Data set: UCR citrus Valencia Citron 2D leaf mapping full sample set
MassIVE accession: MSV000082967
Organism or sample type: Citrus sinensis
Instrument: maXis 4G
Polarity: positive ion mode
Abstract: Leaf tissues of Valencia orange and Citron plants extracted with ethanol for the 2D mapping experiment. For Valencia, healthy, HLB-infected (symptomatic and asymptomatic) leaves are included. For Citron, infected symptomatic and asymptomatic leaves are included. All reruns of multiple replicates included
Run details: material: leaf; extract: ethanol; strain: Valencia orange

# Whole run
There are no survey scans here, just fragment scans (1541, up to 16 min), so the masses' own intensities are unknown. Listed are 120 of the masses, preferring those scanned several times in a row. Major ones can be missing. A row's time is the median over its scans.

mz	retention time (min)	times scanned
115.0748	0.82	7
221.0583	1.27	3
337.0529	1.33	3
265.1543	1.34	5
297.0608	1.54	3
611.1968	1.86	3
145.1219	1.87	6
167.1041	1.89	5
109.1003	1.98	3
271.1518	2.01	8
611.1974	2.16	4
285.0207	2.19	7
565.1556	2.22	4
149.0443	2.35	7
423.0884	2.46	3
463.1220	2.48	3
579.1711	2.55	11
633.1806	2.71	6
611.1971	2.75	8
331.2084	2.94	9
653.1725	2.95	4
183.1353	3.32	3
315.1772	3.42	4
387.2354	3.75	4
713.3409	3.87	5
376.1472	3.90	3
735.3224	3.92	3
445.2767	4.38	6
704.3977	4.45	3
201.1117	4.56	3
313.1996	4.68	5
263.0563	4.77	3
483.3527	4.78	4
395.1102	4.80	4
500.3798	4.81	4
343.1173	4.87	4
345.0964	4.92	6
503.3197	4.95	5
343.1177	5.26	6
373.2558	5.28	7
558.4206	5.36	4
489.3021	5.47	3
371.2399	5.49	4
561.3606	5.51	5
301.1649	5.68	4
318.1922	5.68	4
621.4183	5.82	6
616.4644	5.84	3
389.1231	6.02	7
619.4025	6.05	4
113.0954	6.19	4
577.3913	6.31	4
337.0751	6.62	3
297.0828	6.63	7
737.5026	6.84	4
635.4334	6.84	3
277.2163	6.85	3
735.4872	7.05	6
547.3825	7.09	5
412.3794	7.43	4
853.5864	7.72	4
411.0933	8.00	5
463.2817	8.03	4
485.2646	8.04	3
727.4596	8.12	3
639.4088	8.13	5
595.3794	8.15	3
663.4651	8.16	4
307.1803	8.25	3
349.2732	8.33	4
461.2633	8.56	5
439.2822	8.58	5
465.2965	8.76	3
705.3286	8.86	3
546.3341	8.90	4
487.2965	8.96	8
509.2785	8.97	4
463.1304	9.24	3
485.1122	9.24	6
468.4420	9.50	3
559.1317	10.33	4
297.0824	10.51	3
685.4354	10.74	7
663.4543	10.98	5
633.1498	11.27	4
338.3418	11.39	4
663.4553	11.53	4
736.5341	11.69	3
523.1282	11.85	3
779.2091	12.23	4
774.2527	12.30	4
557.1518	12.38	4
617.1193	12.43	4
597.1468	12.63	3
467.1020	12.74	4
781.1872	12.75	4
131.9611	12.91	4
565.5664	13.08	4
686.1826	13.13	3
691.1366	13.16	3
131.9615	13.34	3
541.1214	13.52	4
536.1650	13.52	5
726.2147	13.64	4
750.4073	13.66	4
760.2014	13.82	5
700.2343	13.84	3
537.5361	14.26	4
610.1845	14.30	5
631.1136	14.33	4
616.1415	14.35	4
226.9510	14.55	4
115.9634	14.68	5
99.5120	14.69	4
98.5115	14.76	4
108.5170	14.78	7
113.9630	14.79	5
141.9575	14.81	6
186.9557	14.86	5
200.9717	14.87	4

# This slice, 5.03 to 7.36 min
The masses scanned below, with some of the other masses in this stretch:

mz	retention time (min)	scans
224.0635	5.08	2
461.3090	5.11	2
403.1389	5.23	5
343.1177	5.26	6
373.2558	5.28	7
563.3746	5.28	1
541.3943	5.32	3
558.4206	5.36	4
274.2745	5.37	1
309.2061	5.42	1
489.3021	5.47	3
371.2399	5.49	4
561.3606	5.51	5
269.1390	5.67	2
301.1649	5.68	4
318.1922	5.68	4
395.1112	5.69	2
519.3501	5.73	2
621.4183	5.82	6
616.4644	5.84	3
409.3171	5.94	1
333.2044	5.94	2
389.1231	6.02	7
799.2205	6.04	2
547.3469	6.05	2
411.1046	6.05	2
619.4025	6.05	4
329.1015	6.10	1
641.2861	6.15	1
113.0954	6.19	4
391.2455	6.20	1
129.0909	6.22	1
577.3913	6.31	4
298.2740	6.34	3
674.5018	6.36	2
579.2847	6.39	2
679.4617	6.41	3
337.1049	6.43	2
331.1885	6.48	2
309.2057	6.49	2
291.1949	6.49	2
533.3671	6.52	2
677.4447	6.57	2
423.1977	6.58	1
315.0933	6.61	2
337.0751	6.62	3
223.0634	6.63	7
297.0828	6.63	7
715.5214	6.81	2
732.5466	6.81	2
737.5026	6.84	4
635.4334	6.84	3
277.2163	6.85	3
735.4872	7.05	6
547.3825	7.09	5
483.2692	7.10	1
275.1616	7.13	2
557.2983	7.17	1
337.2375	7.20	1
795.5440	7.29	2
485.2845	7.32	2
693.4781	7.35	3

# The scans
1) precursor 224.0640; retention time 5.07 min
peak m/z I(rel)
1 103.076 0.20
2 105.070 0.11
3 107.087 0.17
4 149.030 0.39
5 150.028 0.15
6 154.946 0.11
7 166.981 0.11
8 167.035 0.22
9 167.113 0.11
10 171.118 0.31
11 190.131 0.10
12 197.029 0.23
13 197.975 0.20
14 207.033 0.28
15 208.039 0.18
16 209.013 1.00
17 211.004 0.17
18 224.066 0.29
Unassigned.

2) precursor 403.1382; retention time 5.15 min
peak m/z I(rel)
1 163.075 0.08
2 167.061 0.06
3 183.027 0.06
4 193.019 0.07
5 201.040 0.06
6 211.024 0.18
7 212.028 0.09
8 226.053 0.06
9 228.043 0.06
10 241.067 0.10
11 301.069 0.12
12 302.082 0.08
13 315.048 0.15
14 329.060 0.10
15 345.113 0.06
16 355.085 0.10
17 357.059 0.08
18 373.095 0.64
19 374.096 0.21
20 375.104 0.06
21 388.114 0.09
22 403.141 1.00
Composition C21H23O8+; not identified further.

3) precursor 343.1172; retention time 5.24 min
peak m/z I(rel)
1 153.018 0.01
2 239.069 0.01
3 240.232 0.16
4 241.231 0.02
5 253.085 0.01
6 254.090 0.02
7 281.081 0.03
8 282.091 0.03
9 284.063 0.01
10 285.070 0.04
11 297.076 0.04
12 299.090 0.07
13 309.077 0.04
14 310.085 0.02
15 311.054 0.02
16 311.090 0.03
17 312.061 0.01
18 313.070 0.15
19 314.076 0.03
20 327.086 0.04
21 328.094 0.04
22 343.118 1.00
Composition C19H19O6+; not identified further.
Fragment ions: 153.018: C7H5O4+ loss of C12H14O2; 239.069: C15H11O3+ loss of C4H8O3; 253.085: C16H13O3+ loss of C3H6O3; 281.081: C17H13O4+ loss of C2H6O2; 297.076: C17H13O5+ loss of C2H6O; 299.090: C17H15O5+ loss of C2H4O; 309.077: C18H13O5+; 311.090: C18H15O5+ loss of CH4O; 313.070: C17H13O6+ loss of C2H6; 327.086: C18H15O6+ loss of CH4; 343.118: C19H19O6+ (precursor)

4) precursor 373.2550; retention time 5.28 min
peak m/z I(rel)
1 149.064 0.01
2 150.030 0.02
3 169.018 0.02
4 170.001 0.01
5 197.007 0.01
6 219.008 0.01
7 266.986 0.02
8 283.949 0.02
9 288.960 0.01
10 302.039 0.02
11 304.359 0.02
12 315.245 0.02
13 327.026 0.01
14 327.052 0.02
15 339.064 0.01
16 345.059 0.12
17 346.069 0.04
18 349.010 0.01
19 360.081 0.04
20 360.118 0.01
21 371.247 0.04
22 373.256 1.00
Ion formula probably C18H38NaO6+. Another ion of the same compound would help confirm this.

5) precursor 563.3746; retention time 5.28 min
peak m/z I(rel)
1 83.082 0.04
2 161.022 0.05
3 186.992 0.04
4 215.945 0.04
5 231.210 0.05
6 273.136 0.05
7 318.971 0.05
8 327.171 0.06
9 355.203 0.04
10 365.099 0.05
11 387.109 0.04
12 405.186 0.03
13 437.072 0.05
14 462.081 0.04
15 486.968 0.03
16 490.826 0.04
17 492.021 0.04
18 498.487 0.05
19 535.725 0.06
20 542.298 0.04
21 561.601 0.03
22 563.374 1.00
Composition C27H56NaO10+; not identified further. Another ion of the same compound would help confirm this.

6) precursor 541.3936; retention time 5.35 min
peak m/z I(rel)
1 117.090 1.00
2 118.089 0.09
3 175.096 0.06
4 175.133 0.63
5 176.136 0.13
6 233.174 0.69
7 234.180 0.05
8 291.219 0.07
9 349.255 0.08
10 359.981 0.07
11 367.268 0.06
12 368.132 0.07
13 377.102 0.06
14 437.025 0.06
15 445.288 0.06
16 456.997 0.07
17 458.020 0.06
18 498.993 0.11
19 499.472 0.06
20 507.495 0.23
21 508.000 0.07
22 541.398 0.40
Likely PPG (9), CC(O)COC(C)COC(C)COC(C)COC(C)COC(C)COC(C)COC(C)COC(C)CO (C27H56O10, [M+H]+). Likely class: Organooxygen compounds.
Ranked candidates for C27H56O10 [M+H]+: PPG (9), CC(O)COC(C)COC(C)COC(C)COC(C)COC(C)COC(C)COC(C)COC(C)CO (0.85); other (0.15)
Fragment ions: 117.090: C6H13O2+; 175.096: C8H15O4+; 175.133: C9H19O3+; 233.174: C12H25O4+; 349.255: C18H37O6+ loss of C9H20O4; 367.268: C18H39O7+ loss of C9H18O3; 541.398: C27H57O10+ (precursor)

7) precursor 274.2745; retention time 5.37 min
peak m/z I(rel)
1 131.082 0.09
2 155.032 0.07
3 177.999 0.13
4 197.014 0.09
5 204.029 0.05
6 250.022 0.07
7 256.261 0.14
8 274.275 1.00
Ion formula probably C16H36NO2+.

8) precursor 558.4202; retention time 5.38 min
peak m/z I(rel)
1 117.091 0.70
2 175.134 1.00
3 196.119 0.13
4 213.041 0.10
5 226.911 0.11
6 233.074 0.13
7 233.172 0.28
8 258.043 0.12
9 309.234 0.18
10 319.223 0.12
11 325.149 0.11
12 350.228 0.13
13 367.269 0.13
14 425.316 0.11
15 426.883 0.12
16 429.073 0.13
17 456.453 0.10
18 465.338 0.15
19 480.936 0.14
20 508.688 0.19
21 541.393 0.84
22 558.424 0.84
Elutes with scan 6, and together they fit one molecule, C27H56O10, as [M+H]+ there and [M+NH4]+ here. So this ion is probably C27H60NO10+.
Fragment ions: 117.091: C6H13O2+; 367.269: C18H39O7+ loss of C9H21NO3; 465.338: C24H49O8+; 541.393: C27H57O10+ loss of NH3; 558.424: C27H60NO10+ (precursor)

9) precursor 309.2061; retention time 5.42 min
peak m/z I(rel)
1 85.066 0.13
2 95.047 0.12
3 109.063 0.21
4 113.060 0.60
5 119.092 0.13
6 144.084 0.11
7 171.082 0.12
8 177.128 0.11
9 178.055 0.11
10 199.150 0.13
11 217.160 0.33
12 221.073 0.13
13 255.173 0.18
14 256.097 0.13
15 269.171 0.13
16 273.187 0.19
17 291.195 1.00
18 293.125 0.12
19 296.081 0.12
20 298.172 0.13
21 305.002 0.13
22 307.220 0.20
Ion formula probably C18H29O4+. Much of the strong signal is not assigned to this ion.

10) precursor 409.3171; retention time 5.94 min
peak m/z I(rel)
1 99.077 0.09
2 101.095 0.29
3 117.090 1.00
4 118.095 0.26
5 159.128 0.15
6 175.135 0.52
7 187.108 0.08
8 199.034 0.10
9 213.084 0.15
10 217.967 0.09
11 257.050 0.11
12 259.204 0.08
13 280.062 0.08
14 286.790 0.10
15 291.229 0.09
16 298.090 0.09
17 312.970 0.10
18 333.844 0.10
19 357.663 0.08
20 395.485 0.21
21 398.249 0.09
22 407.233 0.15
Ion formula probably C21H45O7+. A better scan would help confirm this.

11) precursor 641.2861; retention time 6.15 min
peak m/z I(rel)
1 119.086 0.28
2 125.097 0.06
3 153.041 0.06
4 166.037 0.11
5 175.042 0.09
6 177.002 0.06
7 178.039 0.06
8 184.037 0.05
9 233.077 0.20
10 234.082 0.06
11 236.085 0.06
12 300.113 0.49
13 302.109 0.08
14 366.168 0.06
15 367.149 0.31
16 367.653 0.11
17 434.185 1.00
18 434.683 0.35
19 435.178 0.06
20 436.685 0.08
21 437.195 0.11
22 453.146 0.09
Not annotated.

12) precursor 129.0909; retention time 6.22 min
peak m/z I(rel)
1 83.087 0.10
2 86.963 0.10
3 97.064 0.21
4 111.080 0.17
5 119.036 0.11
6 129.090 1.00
C7H13O2+; most likely C7H12O2 as [M+H]+. No structure assigned.
Ranked candidates for C7H12O2 [M+H]+: CC1CCC(=O)OC1C (0.33); 2-methylhexano-6-lactone, CC1CCCCOC1=O (0.10); 3,5-dimethoxycyclopentene, COC1C=CC(OC)C1 (0.05); other (0.52)
Fragment ions: 83.087: C6H11+ loss of CH2O2; 97.064: C6H9O+ loss of CH4O; 111.080: C7H11O+ loss of H2O; 129.090: C7H13O2+ (precursor)

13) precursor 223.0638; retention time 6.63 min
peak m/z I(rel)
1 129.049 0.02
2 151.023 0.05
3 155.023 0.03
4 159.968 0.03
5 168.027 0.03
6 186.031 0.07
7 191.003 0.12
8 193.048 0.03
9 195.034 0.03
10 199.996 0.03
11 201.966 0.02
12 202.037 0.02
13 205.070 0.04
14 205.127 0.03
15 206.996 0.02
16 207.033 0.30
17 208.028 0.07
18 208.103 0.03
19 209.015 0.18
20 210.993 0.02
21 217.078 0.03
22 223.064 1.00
Likely siloxane background ion. A better scan would help confirm this.

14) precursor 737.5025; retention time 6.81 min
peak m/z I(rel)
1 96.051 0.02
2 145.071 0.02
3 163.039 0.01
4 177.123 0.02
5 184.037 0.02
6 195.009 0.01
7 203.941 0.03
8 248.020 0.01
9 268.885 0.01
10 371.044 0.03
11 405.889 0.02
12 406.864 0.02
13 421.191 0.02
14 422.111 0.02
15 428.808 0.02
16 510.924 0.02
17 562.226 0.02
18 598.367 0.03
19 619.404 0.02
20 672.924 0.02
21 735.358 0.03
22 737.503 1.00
Composition C36H74NaO13+; not identified further. Another ion of the same compound would help confirm this.

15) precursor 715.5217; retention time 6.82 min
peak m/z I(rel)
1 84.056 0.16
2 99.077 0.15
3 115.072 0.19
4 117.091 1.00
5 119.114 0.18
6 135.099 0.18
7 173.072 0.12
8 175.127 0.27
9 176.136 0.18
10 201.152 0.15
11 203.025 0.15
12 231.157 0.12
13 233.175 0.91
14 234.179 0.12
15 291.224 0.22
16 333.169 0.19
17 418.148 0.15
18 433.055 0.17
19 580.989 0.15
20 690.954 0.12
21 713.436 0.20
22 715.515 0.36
Composition C36H75O13+; not identified further. A better scan would help confirm this. Much of the strong signal is not assigned to this ion.

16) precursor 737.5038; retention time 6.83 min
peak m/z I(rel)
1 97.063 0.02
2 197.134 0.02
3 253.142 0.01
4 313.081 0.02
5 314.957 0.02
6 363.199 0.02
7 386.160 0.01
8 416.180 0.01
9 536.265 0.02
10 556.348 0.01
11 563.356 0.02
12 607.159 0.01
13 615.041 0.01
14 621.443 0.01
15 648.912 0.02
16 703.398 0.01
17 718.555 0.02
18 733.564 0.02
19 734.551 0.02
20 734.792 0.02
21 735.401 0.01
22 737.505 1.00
Ion formula probably C36H74NaO13+. Another ion of the same compound would help confirm this.

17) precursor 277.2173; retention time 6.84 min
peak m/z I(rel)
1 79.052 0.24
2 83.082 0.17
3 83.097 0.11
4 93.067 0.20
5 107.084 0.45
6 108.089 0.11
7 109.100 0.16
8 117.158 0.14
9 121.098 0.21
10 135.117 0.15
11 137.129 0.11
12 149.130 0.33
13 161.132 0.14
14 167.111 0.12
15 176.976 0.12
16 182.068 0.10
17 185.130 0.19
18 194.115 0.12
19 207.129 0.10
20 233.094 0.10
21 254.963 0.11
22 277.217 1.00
Ion formula probably C18H29O2+. Much of the strong signal is not assigned to this ion.

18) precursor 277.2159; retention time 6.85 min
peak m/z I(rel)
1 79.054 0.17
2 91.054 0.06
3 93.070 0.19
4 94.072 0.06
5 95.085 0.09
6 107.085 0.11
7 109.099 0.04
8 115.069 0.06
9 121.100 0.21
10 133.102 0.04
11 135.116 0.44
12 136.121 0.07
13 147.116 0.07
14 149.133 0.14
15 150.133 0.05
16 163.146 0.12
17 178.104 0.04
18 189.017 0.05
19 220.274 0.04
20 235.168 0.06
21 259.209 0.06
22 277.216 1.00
Composition C18H29O2+; not identified further.
Fragment ions: 79.054: C6H7+ loss of C12H22O2; 91.054: C7H7+ loss of C11H22O2; 93.070: C7H9+ loss of C11H20O2; 95.085: C7H11+ loss of C11H18O2; 107.085: C8H11+ loss of C10H18O2; 121.100: C9H13+ loss of C9H16O2; 135.116: C10H15+ loss of C8H14O2; 147.116: C11H15+ loss of C7H14O2; 149.133: C11H17+ loss of C7H12O2; 163.146: C12H19+ loss of C6H10O2; 235.168: C15H23O2+ loss of C3H6; 277.216: C18H29O2+ (precursor)

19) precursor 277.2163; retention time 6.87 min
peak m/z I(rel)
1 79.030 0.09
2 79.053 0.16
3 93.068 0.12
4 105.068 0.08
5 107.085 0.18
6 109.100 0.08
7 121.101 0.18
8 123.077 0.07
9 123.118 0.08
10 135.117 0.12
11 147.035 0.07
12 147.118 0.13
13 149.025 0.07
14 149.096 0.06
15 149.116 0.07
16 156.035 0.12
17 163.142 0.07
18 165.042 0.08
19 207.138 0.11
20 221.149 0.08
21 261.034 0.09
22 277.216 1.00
Composition C18H29O2+; not identified further.

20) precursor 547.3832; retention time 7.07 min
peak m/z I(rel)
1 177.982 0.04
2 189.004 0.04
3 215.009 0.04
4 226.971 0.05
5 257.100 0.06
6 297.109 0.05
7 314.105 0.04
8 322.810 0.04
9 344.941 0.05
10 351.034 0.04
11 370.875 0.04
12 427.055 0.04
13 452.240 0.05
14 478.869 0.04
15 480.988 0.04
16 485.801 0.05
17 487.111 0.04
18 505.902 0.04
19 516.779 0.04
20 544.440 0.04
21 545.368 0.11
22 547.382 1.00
Ion formula probably C27H56NaO9+. Another ion of the same compound would help confirm this.

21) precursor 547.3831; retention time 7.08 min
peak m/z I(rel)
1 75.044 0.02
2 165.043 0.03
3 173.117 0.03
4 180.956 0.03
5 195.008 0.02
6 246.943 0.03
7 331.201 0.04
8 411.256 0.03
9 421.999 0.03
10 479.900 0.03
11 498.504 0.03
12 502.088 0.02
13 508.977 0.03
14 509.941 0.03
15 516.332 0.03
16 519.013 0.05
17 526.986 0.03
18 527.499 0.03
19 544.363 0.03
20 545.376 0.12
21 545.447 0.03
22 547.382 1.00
Ion formula probably C27H56NaO9+. Another ion of the same compound would help confirm this.

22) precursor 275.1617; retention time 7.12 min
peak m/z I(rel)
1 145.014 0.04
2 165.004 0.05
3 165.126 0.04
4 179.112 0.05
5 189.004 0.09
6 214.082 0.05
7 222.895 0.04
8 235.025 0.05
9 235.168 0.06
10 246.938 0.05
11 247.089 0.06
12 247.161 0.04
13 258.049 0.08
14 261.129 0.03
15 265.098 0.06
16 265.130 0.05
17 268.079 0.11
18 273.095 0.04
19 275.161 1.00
Composition C15H24NaO3+; not identified further. Another ion of the same compound would help confirm this.

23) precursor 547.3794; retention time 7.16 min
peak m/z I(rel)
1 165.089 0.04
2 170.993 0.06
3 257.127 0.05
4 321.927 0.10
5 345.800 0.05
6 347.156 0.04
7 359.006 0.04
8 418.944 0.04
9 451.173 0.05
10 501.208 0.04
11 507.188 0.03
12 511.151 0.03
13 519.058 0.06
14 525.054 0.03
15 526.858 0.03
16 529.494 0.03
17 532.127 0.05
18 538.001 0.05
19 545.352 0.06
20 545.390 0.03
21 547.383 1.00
Ion formula probably C27H56NaO9+. Another ion of the same compound would help confirm this.

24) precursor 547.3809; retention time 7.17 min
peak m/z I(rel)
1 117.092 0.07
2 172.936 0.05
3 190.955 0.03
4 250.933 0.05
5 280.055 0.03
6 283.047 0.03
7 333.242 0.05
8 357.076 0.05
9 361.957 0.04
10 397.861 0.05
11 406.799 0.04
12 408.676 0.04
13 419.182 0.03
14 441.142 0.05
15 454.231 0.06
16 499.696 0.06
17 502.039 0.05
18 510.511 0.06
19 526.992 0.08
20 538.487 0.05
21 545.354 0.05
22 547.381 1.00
Ion formula probably C27H56NaO9+. Another ion of the same compound would help confirm this.

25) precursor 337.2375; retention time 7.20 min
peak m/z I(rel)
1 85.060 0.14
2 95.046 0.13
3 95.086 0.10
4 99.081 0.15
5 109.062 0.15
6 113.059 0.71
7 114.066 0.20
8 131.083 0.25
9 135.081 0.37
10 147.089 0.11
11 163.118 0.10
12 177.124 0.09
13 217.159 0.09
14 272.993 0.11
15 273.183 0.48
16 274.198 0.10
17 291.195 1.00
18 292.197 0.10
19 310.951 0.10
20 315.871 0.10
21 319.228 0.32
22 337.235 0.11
Composition C20H33O4+; not identified further.
Fragment ions: 95.086: C7H11+; 99.081: C6H11O+; 113.059: C6H9O2+; 135.081: C9H11O+; 217.159: C15H21O+ loss of C5H12O3; 273.183: C18H25O2+; 291.195: C18H27O3+ loss of C2H6O; 319.228: C20H31O3+ loss of H2O; 337.235: C20H33O4+ (precursor)

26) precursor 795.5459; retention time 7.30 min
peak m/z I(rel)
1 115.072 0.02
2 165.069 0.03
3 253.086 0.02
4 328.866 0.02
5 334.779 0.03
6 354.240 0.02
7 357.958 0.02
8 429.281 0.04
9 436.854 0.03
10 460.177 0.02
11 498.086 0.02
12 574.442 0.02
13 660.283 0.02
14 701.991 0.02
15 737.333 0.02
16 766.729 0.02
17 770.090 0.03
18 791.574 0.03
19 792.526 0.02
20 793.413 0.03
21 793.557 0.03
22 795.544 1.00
Ion formula probably C39H80NaO14+. Another ion of the same compound would help confirm this.

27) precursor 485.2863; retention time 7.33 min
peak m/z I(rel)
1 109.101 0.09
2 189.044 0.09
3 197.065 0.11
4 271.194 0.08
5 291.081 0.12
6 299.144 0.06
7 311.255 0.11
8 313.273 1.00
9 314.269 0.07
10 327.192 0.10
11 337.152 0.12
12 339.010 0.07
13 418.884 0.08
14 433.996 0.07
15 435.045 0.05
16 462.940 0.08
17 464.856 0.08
Likely the lipid LPG 16:0 (C22H45O9P, [M+H]+).
Fragment ions: 109.101: C8H13+; 291.081: C8H20O9P+ loss of C14H26; 311.255: C19H35O3+; 313.273: C19H37O3+ loss of C3H9O6P; 327.192: C14H32O6P+ loss of C8H14O3

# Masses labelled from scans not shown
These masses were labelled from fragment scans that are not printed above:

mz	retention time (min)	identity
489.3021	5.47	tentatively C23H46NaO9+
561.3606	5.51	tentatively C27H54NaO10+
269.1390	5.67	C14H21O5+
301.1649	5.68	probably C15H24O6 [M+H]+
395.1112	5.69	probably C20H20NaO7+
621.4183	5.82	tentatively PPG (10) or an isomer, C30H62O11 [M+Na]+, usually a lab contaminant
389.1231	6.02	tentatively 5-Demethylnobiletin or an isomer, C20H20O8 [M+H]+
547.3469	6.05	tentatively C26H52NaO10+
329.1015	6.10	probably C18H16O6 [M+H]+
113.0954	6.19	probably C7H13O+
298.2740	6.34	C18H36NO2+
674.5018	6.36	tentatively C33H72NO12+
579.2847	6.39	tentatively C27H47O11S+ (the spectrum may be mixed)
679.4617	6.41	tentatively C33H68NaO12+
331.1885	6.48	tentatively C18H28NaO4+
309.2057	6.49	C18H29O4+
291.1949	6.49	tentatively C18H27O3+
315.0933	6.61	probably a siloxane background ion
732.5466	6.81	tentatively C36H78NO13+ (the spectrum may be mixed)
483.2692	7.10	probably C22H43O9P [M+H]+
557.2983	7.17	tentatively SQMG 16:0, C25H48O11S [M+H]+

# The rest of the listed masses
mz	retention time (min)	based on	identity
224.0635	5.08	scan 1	unknown
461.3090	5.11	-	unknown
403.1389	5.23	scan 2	probably C21H23O8+
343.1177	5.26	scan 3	C19H19O6+
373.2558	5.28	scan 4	tentatively C18H38NaO6+
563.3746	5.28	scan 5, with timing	probably [M+Na]+ of the molecule that gives 541.3943 (likely PPG (9)), usually a lab contaminant
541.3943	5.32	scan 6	likely PPG (9), C27H56O10 [M+H]+, usually a lab contaminant
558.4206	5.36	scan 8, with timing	probably [M+NH4]+ of the molecule that gives 541.3943 (likely PPG (9)), usually a lab contaminant
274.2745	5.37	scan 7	tentatively C16H36NO2+
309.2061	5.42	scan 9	tentatively C18H29O4+ (the spectrum may be mixed)
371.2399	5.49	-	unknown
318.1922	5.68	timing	probably [M+NH4]+ of the molecule that gives 301.1649 (C15H24O6)
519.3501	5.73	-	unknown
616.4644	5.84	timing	probably [M+NH4]+ of the molecule that gives 621.4183 (tentatively PPG (10) or an isomer), usually a lab contaminant
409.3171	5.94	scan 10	tentatively C21H45O7+
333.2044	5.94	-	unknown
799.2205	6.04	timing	probably [2M+Na]+ of the molecule that gives 389.1231 (tentatively 5-Demethylnobiletin or an isomer)
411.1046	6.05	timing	probably [M+Na]+ of the molecule that gives 389.1231 (tentatively 5-Demethylnobiletin or an isomer)
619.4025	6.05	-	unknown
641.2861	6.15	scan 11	unknown
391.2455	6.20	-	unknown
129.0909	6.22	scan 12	probably C7H12O2 [M+H]+
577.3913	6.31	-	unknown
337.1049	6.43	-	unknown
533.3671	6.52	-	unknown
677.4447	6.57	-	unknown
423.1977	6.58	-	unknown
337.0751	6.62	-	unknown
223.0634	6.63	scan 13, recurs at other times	probably a siloxane background ion (perhaps background, or a peak's tail)
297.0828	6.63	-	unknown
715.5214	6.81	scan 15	probably C36H75O13+ (the spectrum may be mixed)
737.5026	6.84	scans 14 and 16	probably C36H74NaO13+
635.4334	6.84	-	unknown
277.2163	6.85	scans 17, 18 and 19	tentatively C18H29O2+ (the spectrum may be mixed)
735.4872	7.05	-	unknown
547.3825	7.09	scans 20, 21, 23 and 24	tentatively C27H56NaO9+
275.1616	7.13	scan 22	probably C15H24NaO3+
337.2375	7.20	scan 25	C20H33O4+
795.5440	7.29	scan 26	tentatively C39H80NaO14+
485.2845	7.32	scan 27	likely LPG 16:0, C22H45O9P [M+H]+
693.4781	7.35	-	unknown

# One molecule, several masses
- At 5.32 min, 3 masses probably come from one molecule, likely PPG (9) (C27H56O10), usually a lab contaminant: 541.3943 [M+H]+, 563.3746 [M+Na]+ and 558.4206 [M+NH4]+.
- At 5.68 min, 2 masses probably come from one molecule, C15H24O6: 301.1649 [M+H]+ and 318.1922 [M+NH4]+.
- At 5.82 min, 2 masses probably come from one molecule, tentatively PPG (10) or an isomer (C30H62O11), usually a lab contaminant: 621.4183 [M+Na]+ and 616.4644 [M+NH4]+.
- At 6.02 min, 3 masses probably come from one molecule, tentatively 5-Demethylnobiletin or an isomer (C20H20O8): 389.1231 [M+H]+, 411.1046 [M+Na]+ and 799.2205 [2M+Na]+.